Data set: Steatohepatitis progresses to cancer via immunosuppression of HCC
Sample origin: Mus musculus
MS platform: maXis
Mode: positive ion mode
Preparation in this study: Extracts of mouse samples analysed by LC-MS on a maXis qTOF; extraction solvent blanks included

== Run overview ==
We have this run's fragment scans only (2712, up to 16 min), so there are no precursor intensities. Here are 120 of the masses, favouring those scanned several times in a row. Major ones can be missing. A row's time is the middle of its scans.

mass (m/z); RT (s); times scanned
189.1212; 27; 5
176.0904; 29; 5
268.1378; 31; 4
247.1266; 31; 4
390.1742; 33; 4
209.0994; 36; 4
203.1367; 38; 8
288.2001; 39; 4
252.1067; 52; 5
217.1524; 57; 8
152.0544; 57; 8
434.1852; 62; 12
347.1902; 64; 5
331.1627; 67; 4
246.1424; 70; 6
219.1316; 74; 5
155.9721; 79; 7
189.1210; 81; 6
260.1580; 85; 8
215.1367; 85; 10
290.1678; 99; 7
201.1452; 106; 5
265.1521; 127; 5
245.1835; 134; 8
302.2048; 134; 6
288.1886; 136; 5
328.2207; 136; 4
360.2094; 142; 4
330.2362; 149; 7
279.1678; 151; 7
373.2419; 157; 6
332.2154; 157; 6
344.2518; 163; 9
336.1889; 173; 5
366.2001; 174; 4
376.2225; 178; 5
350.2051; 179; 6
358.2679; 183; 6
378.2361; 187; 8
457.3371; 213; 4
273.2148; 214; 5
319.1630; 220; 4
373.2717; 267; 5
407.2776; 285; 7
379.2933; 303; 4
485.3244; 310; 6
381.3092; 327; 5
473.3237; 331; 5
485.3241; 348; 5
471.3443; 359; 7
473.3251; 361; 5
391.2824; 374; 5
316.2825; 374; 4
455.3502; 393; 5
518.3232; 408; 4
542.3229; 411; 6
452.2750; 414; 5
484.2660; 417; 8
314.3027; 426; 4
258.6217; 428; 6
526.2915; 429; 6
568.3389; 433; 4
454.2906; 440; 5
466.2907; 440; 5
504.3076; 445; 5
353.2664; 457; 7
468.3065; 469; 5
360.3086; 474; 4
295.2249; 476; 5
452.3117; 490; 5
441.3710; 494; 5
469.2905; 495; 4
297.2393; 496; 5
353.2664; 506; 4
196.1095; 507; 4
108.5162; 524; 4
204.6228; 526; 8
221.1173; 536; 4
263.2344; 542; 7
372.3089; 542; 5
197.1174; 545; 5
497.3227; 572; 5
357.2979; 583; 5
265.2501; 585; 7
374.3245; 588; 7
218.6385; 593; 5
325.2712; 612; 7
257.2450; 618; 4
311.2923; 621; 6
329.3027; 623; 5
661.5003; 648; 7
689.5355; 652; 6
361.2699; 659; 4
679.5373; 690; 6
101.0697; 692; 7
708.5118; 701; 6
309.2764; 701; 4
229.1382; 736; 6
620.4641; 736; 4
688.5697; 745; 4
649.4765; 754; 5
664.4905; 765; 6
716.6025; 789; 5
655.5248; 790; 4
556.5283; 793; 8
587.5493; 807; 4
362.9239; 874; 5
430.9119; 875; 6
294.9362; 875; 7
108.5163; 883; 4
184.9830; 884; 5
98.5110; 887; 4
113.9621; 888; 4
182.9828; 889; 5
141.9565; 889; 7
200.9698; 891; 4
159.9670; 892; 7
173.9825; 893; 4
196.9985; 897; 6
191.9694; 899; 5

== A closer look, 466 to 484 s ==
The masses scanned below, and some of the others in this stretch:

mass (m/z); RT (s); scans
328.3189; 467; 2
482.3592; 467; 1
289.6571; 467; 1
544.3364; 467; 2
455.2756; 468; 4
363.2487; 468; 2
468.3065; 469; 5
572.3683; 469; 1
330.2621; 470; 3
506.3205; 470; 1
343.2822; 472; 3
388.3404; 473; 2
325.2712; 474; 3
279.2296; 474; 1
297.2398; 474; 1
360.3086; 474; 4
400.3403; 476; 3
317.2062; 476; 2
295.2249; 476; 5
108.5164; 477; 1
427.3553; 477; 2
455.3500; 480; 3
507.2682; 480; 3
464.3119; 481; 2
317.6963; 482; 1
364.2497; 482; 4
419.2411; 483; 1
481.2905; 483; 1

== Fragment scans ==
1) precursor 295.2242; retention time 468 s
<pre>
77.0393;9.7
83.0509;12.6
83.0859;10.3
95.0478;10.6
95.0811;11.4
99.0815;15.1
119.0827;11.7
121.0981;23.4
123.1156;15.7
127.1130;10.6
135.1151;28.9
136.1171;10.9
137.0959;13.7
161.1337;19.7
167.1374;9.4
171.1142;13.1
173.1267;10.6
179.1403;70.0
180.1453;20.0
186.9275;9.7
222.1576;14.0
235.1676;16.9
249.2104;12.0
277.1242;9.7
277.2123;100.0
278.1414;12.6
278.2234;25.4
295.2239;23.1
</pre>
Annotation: Tentatively the lipid FA 18:3;O (C18H30O3, [M+H]+).
Peak formulas, by exact mass:
- 77.0393 C6H5+
- 83.0859 C6H11+
- 95.0478 C6H7O+
- 123.1156 C9H15+
- 135.1151 C10H15+
- 137.0959 C9H13O+
- 179.1403 C12H19O+
- 235.1676 C15H23O2+ loss of C3H8O
- 277.2123 C18H29O2+ loss of H2O
- 295.2239 precursor

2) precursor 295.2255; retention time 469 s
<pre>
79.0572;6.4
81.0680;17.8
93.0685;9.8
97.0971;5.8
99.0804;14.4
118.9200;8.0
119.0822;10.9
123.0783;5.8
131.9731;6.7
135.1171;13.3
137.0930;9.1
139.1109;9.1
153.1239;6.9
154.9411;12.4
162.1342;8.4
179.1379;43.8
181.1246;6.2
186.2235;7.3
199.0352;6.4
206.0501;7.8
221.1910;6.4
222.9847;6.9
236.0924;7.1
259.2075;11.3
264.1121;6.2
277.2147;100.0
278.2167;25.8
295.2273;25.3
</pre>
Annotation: Ion C18H31O3+, likely [M+H]+ of C18H30O3; structure open.
Peak formulas, by exact mass:
- 81.0680 C6H9+
- 93.0685 C7H9+
- 99.0804 C6H11O+
- 123.0783 C8H11O+
- 135.1171 C10H15+
- 139.1109 C9H15O+
- 277.2147 C18H29O2+ loss of H2O
- 295.2273 precursor

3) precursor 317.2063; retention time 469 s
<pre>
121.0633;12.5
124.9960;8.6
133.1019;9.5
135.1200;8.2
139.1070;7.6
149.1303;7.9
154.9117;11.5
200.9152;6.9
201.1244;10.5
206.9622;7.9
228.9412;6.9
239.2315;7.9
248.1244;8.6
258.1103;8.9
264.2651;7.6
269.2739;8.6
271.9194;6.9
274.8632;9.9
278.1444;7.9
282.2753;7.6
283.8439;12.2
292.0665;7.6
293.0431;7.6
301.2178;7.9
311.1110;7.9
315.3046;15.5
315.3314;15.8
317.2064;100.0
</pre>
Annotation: Comes out with scan 1, and together they fit one molecule, C18H30O3, as [M+H]+ there and [M+Na]+ here. From this scan alone: Best ion formula, uncertain: C20H29O3+. A better scan would help confirm this.

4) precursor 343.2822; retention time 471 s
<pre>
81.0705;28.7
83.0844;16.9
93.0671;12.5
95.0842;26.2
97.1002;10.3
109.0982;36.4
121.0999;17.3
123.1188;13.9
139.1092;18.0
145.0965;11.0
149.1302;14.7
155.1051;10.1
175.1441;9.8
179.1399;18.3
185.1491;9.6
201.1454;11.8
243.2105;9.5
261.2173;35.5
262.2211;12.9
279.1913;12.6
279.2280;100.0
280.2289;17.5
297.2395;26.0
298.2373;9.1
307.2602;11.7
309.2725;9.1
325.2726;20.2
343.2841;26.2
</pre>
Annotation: Ion C20H39O4+, likely [M+H]+ of C20H38O4; structure open. Class: Fatty Acyls.
Peak formulas, by exact mass:
- 81.0705 C6H9+
- 83.0844 C6H11+
- 95.0842 C7H11+
- 97.1002 C7H13+
- 121.0999 C9H13+
- 139.1092 C9H15O+
- 149.1302 C11H17+
- 155.1051 C9H15O2+
- 179.1399 C12H19O+
- 201.1454 C11H21O3+
- 243.2105 C18H27+
- 261.2173 C18H29O+
- 279.2280 C18H31O2+
- 297.2395 C18H33O3+ loss of C2H6O
- 307.2602 C20H35O2+ loss of 2 H2O
- 325.2726 C20H37O3+ loss of H2O
- 343.2841 precursor

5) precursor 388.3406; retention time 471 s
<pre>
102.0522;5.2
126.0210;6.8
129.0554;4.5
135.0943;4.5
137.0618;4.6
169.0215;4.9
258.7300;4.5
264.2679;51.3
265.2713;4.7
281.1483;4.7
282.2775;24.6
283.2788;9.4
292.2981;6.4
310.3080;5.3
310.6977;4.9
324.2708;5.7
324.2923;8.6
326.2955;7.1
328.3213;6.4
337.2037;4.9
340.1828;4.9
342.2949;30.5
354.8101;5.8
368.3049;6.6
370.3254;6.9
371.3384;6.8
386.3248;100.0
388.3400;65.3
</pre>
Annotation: Best ion formula, uncertain: C22H46NO4+.

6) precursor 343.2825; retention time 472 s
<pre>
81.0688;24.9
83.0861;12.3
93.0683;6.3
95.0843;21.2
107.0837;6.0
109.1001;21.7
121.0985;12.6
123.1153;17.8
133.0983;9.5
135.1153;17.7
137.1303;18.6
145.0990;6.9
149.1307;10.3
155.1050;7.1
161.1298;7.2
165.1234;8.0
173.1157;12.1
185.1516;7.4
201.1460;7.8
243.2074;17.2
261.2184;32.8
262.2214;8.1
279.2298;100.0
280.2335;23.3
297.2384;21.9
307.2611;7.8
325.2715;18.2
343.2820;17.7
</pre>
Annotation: Ion formula C20H39O4+; adduct and structure open. Class: Fatty Acyls.
Peak formulas, by exact mass:
- 81.0688 C6H9+
- 83.0861 C6H11+
- 93.0683 C7H9+
- 95.0843 C7H11+
- 107.0837 C8H11+
- 109.1001 C8H13+
- 121.0985 C9H13+
- 123.1153 C9H15+
- 133.0983 C10H13+
- 135.1153 C10H15+
- 137.1303 C10H17+
- 145.0990 C11H13+
- 149.1307 C11H17+
- 155.1050 C9H15O2+
- 161.1298 C12H17+
- 173.1157 C9H17O3+
- 185.1516 C11H21O2+
- 201.1460 C11H21O3+
- 243.2074 C18H27+
- 261.2184 C18H29O+
- 279.2298 C18H31O2+
- 297.2384 C18H33O3+ loss of C2H6O
- 307.2611 C20H35O2+ loss of 2 H2O
- 325.2715 C20H37O3+ loss of H2O
- 343.2820 precursor

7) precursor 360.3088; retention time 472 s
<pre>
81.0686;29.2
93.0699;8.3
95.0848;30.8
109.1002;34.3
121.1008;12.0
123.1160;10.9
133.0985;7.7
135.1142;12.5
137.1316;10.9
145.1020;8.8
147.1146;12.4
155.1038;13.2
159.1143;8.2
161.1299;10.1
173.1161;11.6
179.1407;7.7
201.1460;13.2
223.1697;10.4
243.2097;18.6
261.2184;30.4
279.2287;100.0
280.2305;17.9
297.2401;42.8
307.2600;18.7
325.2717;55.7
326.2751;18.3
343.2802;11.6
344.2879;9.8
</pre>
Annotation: Elutes with scan 4, and the two masses fit one molecule, C20H38O4, as [M+H]+ there and [M+NH4]+ here. So this ion is probably C20H42NO4+.
Peak formulas, by exact mass:
- 81.0686 C6H9+
- 93.0699 C7H9+
- 95.0848 C7H11+
- 109.1002 C8H13+
- 121.1008 C9H13+
- 123.1160 C9H15+
- 133.0985 C10H13+
- 135.1142 C10H15+
- 137.1316 C10H17+
- 147.1146 C11H15+
- 155.1038 C9H15O2+
- 159.1143 C12H15+
- 161.1299 C12H17+
- 173.1161 C9H17O3+
- 179.1407 C12H19O+
- 201.1460 C11H21O3+
- 243.2097 C18H27+
- 261.2184 C18H29O+
- 279.2287 C18H31O2+
- 297.2401 C18H33O3+
- 307.2600 C20H35O2+ loss of 2 H2O + NH3
- 325.2717 C20H37O3+ loss of H2O + NH3
- 343.2802 C20H39O4+ loss of NH3

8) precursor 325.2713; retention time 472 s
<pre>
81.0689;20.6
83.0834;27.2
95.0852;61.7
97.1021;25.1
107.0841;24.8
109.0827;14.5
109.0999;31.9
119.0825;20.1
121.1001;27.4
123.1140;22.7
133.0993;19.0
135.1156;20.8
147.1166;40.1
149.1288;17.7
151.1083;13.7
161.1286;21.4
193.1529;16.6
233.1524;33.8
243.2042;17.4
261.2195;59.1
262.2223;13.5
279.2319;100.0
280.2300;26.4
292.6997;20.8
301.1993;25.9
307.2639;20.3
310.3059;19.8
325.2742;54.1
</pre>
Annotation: Appears at about the same time as scan 4, and the two masses fit one molecule, C20H38O4, as [M+H]+ there and [M+H-H2O]+ here. The ion is then C20H37O3+.
Peak formulas, by exact mass:
- 81.0689 C6H9+
- 83.0834 C6H11+
- 95.0852 C7H11+
- 107.0841 C8H11+
- 109.0999 C8H13+
- 121.1001 C9H13+
- 133.0993 C10H13+
- 135.1156 C10H15+
- 147.1166 C11H15+
- 261.2195 C18H29O+
- 279.2319 C18H31O2+ loss of C2H6O
- 325.2742 precursor

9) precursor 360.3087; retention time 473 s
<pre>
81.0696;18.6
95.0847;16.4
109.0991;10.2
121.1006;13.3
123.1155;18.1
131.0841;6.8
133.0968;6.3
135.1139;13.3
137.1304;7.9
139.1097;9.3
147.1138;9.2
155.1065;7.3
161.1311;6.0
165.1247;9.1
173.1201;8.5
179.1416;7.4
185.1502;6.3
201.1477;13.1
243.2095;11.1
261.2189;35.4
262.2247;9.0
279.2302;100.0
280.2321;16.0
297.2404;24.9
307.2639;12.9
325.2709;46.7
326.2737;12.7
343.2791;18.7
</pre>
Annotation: Elutes with scan 4, and together they fit one molecule, C20H38O4, as [M+H]+ there and [M+NH4]+ here. The ion is then C20H42NO4+.
Peak formulas, by exact mass:
- 81.0696 C6H9+
- 95.0847 C7H11+
- 109.0991 C8H13+
- 121.1006 C9H13+
- 123.1155 C9H15+
- 131.0841 C10H11+
- 137.1304 C10H17+
- 139.1097 C9H15O+
- 155.1065 C9H15O2+
- 161.1311 C12H17+
- 165.1247 C11H17O+
- 179.1416 C12H19O+
- 185.1502 C11H21O2+
- 201.1477 C11H21O3+
- 243.2095 C18H27+
- 261.2189 C18H29O+
- 279.2302 C18H31O2+
- 297.2404 C18H33O3+
- 325.2709 C20H37O3+ loss of H2O + NH3
- 343.2791 C20H39O4+ loss of NH3

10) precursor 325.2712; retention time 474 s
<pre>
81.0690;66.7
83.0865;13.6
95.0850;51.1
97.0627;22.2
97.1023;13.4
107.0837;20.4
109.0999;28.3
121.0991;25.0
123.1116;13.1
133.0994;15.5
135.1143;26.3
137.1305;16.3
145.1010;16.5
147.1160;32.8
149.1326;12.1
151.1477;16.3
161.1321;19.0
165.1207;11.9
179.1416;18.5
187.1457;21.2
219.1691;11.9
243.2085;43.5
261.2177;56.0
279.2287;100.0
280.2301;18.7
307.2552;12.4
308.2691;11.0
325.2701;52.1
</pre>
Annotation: Appears at about the same time as scan 4, and the two masses fit one molecule, C20H38O4, as [M+H]+ there and [M+H-H2O]+ here. So this ion is probably C20H37O3+.
Peak formulas, by exact mass:
- 81.0690 C6H9+
- 95.0850 C7H11+
- 107.0837 C8H11+
- 109.0999 C8H13+
- 121.0991 C9H13+
- 133.0994 C10H13+
- 135.1143 C10H15+
- 137.1305 C10H17+
- 145.1010 C11H13+
- 147.1160 C11H15+
- 149.1326 C11H17+
- 151.1477 C11H19+
- 161.1321 C12H17+
- 179.1416 C12H19O+
- 243.2085 C18H27+
- 261.2177 C18H29O+
- 279.2287 C18H31O2+ loss of C2H6O
- 325.2701 precursor

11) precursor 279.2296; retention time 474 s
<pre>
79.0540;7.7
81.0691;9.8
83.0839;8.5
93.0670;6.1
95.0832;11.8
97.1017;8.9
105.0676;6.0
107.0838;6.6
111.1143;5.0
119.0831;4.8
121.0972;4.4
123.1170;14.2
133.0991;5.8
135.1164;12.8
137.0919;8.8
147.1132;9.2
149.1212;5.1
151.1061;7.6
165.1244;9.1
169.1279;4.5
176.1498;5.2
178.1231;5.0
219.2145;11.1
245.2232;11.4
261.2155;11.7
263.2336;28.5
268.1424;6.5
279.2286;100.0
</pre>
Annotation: Ion formula C18H31O2+; adduct and structure open.

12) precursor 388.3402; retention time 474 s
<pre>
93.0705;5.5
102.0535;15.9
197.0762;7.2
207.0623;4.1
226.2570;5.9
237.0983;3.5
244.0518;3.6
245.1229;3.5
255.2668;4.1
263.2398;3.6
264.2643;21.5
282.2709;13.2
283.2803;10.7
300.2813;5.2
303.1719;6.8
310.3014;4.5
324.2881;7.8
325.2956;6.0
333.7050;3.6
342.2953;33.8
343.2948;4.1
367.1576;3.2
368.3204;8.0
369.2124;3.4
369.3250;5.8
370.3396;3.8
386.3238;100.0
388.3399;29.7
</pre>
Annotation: Best ion formula, uncertain: C22H46NO4+. A better scan would help confirm this.

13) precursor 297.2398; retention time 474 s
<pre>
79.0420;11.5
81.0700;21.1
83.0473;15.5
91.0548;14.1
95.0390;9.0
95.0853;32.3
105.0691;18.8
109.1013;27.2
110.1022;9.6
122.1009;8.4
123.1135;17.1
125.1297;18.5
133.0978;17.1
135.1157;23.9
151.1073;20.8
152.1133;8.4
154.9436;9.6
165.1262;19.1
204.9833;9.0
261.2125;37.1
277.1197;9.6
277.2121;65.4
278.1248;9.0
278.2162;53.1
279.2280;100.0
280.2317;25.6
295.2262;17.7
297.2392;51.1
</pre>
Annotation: Best ion formula, uncertain: C18H33O3+.

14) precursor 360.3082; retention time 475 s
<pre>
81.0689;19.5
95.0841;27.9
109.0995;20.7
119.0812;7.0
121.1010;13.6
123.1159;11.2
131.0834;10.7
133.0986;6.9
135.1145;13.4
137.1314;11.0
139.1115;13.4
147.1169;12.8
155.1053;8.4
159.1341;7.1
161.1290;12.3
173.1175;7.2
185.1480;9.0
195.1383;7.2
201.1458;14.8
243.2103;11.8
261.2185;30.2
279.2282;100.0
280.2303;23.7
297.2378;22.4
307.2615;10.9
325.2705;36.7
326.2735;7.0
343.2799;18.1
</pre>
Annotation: Appears at about the same time as scan 4, and together they fit one molecule, C20H38O4, as [M+H]+ there and [M+NH4]+ here. The ion is then C20H42NO4+.
Peak formulas, by exact mass:
- 81.0689 C6H9+
- 95.0841 C7H11+
- 109.0995 C8H13+
- 121.1010 C9H13+
- 123.1159 C9H15+
- 131.0834 C10H11+
- 133.0986 C10H13+
- 135.1145 C10H15+
- 137.1314 C10H17+
- 139.1115 C9H15O+
- 147.1169 C11H15+
- 155.1053 C9H15O2+
- 201.1458 C11H21O3+
- 243.2103 C18H27+
- 261.2185 C18H29O+
- 279.2282 C18H31O2+
- 297.2378 C18H33O3+
- 307.2615 C20H35O2+ loss of 2 H2O + NH3
- 325.2705 C20H37O3+ loss of H2O + NH3
- 343.2799 C20H39O4+ loss of NH3

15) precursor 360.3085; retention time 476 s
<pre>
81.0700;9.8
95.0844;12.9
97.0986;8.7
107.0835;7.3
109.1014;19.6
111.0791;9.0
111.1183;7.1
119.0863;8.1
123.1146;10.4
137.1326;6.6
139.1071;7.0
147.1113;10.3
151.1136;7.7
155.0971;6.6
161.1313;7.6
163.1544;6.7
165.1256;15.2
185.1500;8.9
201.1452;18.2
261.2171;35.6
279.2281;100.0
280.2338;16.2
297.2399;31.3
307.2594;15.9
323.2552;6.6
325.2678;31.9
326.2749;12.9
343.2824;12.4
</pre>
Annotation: Appears at about the same time as scan 4, and together they fit one molecule, C20H38O4, as [M+H]+ there and [M+NH4]+ here. So this ion is probably C20H42NO4+.
Peak formulas, by exact mass:
- 81.0700 C6H9+
- 95.0844 C7H11+
- 107.0835 C8H11+
- 109.1014 C8H13+
- 111.0791 C7H11O+
- 123.1146 C9H15+
- 137.1326 C10H17+
- 161.1313 C12H17+
- 165.1256 C11H17O+
- 185.1500 C11H21O2+
- 201.1452 C11H21O3+
- 261.2171 C18H29O+
- 279.2281 C18H31O2+
- 297.2399 C18H33O3+
- 307.2594 C20H35O2+ loss of 2 H2O + NH3
- 325.2678 C20H37O3+ loss of H2O + NH3
- 343.2824 C20H39O4+ loss of NH3

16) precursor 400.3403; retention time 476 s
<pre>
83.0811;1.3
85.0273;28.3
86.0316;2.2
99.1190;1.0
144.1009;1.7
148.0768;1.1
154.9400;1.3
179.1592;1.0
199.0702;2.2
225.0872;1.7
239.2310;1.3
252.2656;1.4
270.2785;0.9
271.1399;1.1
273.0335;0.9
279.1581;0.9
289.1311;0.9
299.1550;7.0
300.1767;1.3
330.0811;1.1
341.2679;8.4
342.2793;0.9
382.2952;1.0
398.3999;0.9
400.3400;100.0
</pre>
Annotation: Level 3: CAR 16:0 | C23H45NO4 | [M+H]+.
Peak formulas, by exact mass:
- 85.0273 C4H5O2+
- 144.1009 C7H14NO2+
- 252.2656 C17H34N+
- 341.2679 C20H37O4+ loss of C3H9N
- 400.3400 precursor

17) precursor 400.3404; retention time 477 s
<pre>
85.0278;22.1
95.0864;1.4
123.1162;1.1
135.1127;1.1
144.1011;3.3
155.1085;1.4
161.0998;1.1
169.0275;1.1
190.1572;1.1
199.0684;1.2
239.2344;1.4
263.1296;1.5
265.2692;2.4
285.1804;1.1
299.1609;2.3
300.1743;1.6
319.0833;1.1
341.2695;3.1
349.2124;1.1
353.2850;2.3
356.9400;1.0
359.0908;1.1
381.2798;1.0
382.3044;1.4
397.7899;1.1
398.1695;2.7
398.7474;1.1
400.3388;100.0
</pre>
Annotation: CAR 16:0, C23H45NO4, [M+H]+; acylcarnitine by its class-specific fragments. Branching and the place of the chain on the backbone are not determined.
Peak formulas, by exact mass:
- 85.0278 C4H5O2+
- 123.1162 C9H15+
- 144.1011 C7H14NO2+
- 190.1572 C13H20N+
- 239.2344 C16H31O+
- 400.3388 precursor

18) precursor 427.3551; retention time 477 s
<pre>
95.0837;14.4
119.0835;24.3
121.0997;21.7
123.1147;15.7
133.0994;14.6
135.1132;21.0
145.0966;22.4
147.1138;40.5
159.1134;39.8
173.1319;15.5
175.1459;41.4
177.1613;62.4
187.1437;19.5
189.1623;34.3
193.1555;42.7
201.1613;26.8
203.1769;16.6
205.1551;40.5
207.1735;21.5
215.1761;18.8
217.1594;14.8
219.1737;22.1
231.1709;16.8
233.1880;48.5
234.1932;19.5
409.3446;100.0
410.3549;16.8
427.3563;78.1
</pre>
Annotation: Ion formula C29H47O2+; adduct and structure open.
Peak formulas, by exact mass:
- 95.0837 C7H11+
- 119.0835 C9H11+
- 121.0997 C9H13+
- 123.1147 C9H15+
- 133.0994 C10H13+
- 173.1319 C13H17+
- 175.1459 C13H19+
- 177.1613 C13H21+
- 189.1623 C14H21+
- 193.1555 C13H21O+
- 201.1613 C15H21+
- 203.1769 C15H23+
- 205.1551 C14H21O+
- 207.1735 C14H23O+
- 215.1761 C16H23+
- 219.1737 C15H23O+
- 231.1709 C16H23O+
- 233.1880 C16H25O+
- 409.3446 C29H45O+ loss of H2O
- 427.3563 precursor

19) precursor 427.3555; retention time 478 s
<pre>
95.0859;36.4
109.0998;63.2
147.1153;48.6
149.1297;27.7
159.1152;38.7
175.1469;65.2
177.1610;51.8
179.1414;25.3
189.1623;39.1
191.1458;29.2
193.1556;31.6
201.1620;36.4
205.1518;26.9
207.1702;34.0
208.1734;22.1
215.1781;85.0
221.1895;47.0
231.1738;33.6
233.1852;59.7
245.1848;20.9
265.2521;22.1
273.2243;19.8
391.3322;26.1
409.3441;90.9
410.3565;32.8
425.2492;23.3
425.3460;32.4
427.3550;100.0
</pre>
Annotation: Best ion formula, uncertain: C29H47O2+.
Peak formulas, by exact mass:
- 95.0859 C7H11+
- 109.0998 C8H13+
- 147.1153 C11H15+
- 149.1297 C11H17+
- 159.1152 C12H15+
- 175.1469 C13H19+
- 177.1610 C13H21+
- 179.1414 C12H19O+
- 189.1623 C14H21+
- 193.1556 C13H21O+
- 201.1620 C15H21+
- 215.1781 C16H23+
- 221.1895 C15H25O+
- 231.1738 C16H23O+
- 265.2521 C18H33O+
- 391.3322 C29H43+ loss of 2 H2O
- 409.3441 C29H45O+ loss of H2O
- 427.3550 precursor

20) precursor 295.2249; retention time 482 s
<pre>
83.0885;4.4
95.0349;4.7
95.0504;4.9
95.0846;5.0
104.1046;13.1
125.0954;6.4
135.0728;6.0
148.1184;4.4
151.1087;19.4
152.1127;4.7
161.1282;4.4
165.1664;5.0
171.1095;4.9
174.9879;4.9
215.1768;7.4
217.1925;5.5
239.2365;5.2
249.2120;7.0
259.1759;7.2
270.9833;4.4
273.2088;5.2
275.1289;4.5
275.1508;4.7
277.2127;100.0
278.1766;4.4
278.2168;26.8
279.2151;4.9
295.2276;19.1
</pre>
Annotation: Ion formula C18H31O3+; adduct and structure open.
Peak formulas, by exact mass:
- 95.0846 C7H11+
- 125.0954 C8H13O+
- 151.1087 C10H15O+
- 215.1768 C16H23+
- 217.1925 C16H25+ loss of C2H6O3
- 239.2365 C16H31O+ loss of C2O2
- 277.2127 C18H29O2+ loss of H2O

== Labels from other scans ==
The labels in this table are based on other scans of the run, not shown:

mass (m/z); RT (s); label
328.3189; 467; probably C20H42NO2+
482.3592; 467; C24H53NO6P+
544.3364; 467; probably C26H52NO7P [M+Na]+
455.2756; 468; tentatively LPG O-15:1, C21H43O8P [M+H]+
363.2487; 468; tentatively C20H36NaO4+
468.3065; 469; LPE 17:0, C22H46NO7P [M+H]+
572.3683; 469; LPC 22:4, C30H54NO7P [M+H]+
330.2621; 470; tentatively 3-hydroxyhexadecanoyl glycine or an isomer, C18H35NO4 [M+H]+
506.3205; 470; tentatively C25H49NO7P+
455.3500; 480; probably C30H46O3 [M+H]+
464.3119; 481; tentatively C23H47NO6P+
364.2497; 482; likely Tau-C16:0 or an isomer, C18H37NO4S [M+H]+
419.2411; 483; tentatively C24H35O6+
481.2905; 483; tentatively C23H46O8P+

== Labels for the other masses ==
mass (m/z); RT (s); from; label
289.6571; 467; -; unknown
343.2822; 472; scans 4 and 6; probably C20H38O4 [M+H]+
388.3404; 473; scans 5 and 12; tentatively C22H46NO4+
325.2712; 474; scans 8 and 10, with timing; probably [M+H-H2O]+ of the molecule that gives 343.2822 (C20H38O4)
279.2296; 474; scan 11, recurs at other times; probably C18H31O2+ (perhaps background, or a peak's tail)
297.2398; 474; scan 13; tentatively C18H33O3+
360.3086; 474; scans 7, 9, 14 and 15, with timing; probably [M+NH4]+ of the molecule that gives 343.2822 (C20H38O4)
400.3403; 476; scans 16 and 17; CAR 16:0, C23H45NO4 [M+H]+
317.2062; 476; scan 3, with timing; tentatively C20H29O3+, though it may just be [M+Na]+ of the molecule that gives 295.2249 (tentatively FA 18:3;O)
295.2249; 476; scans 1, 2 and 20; tentatively FA 18:3;O, C18H30O3 [M+H]+
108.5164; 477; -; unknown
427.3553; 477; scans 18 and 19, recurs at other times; C29H47O2+ (perhaps background, or a peak's tail)
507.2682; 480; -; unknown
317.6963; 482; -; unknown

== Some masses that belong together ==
- At 472 s, 3 masses probably come from one molecule, C20H38O4: 343.2822 [M+H]+, 360.3086 [M+NH4]+ and 325.2712 [M+H-H2O]+.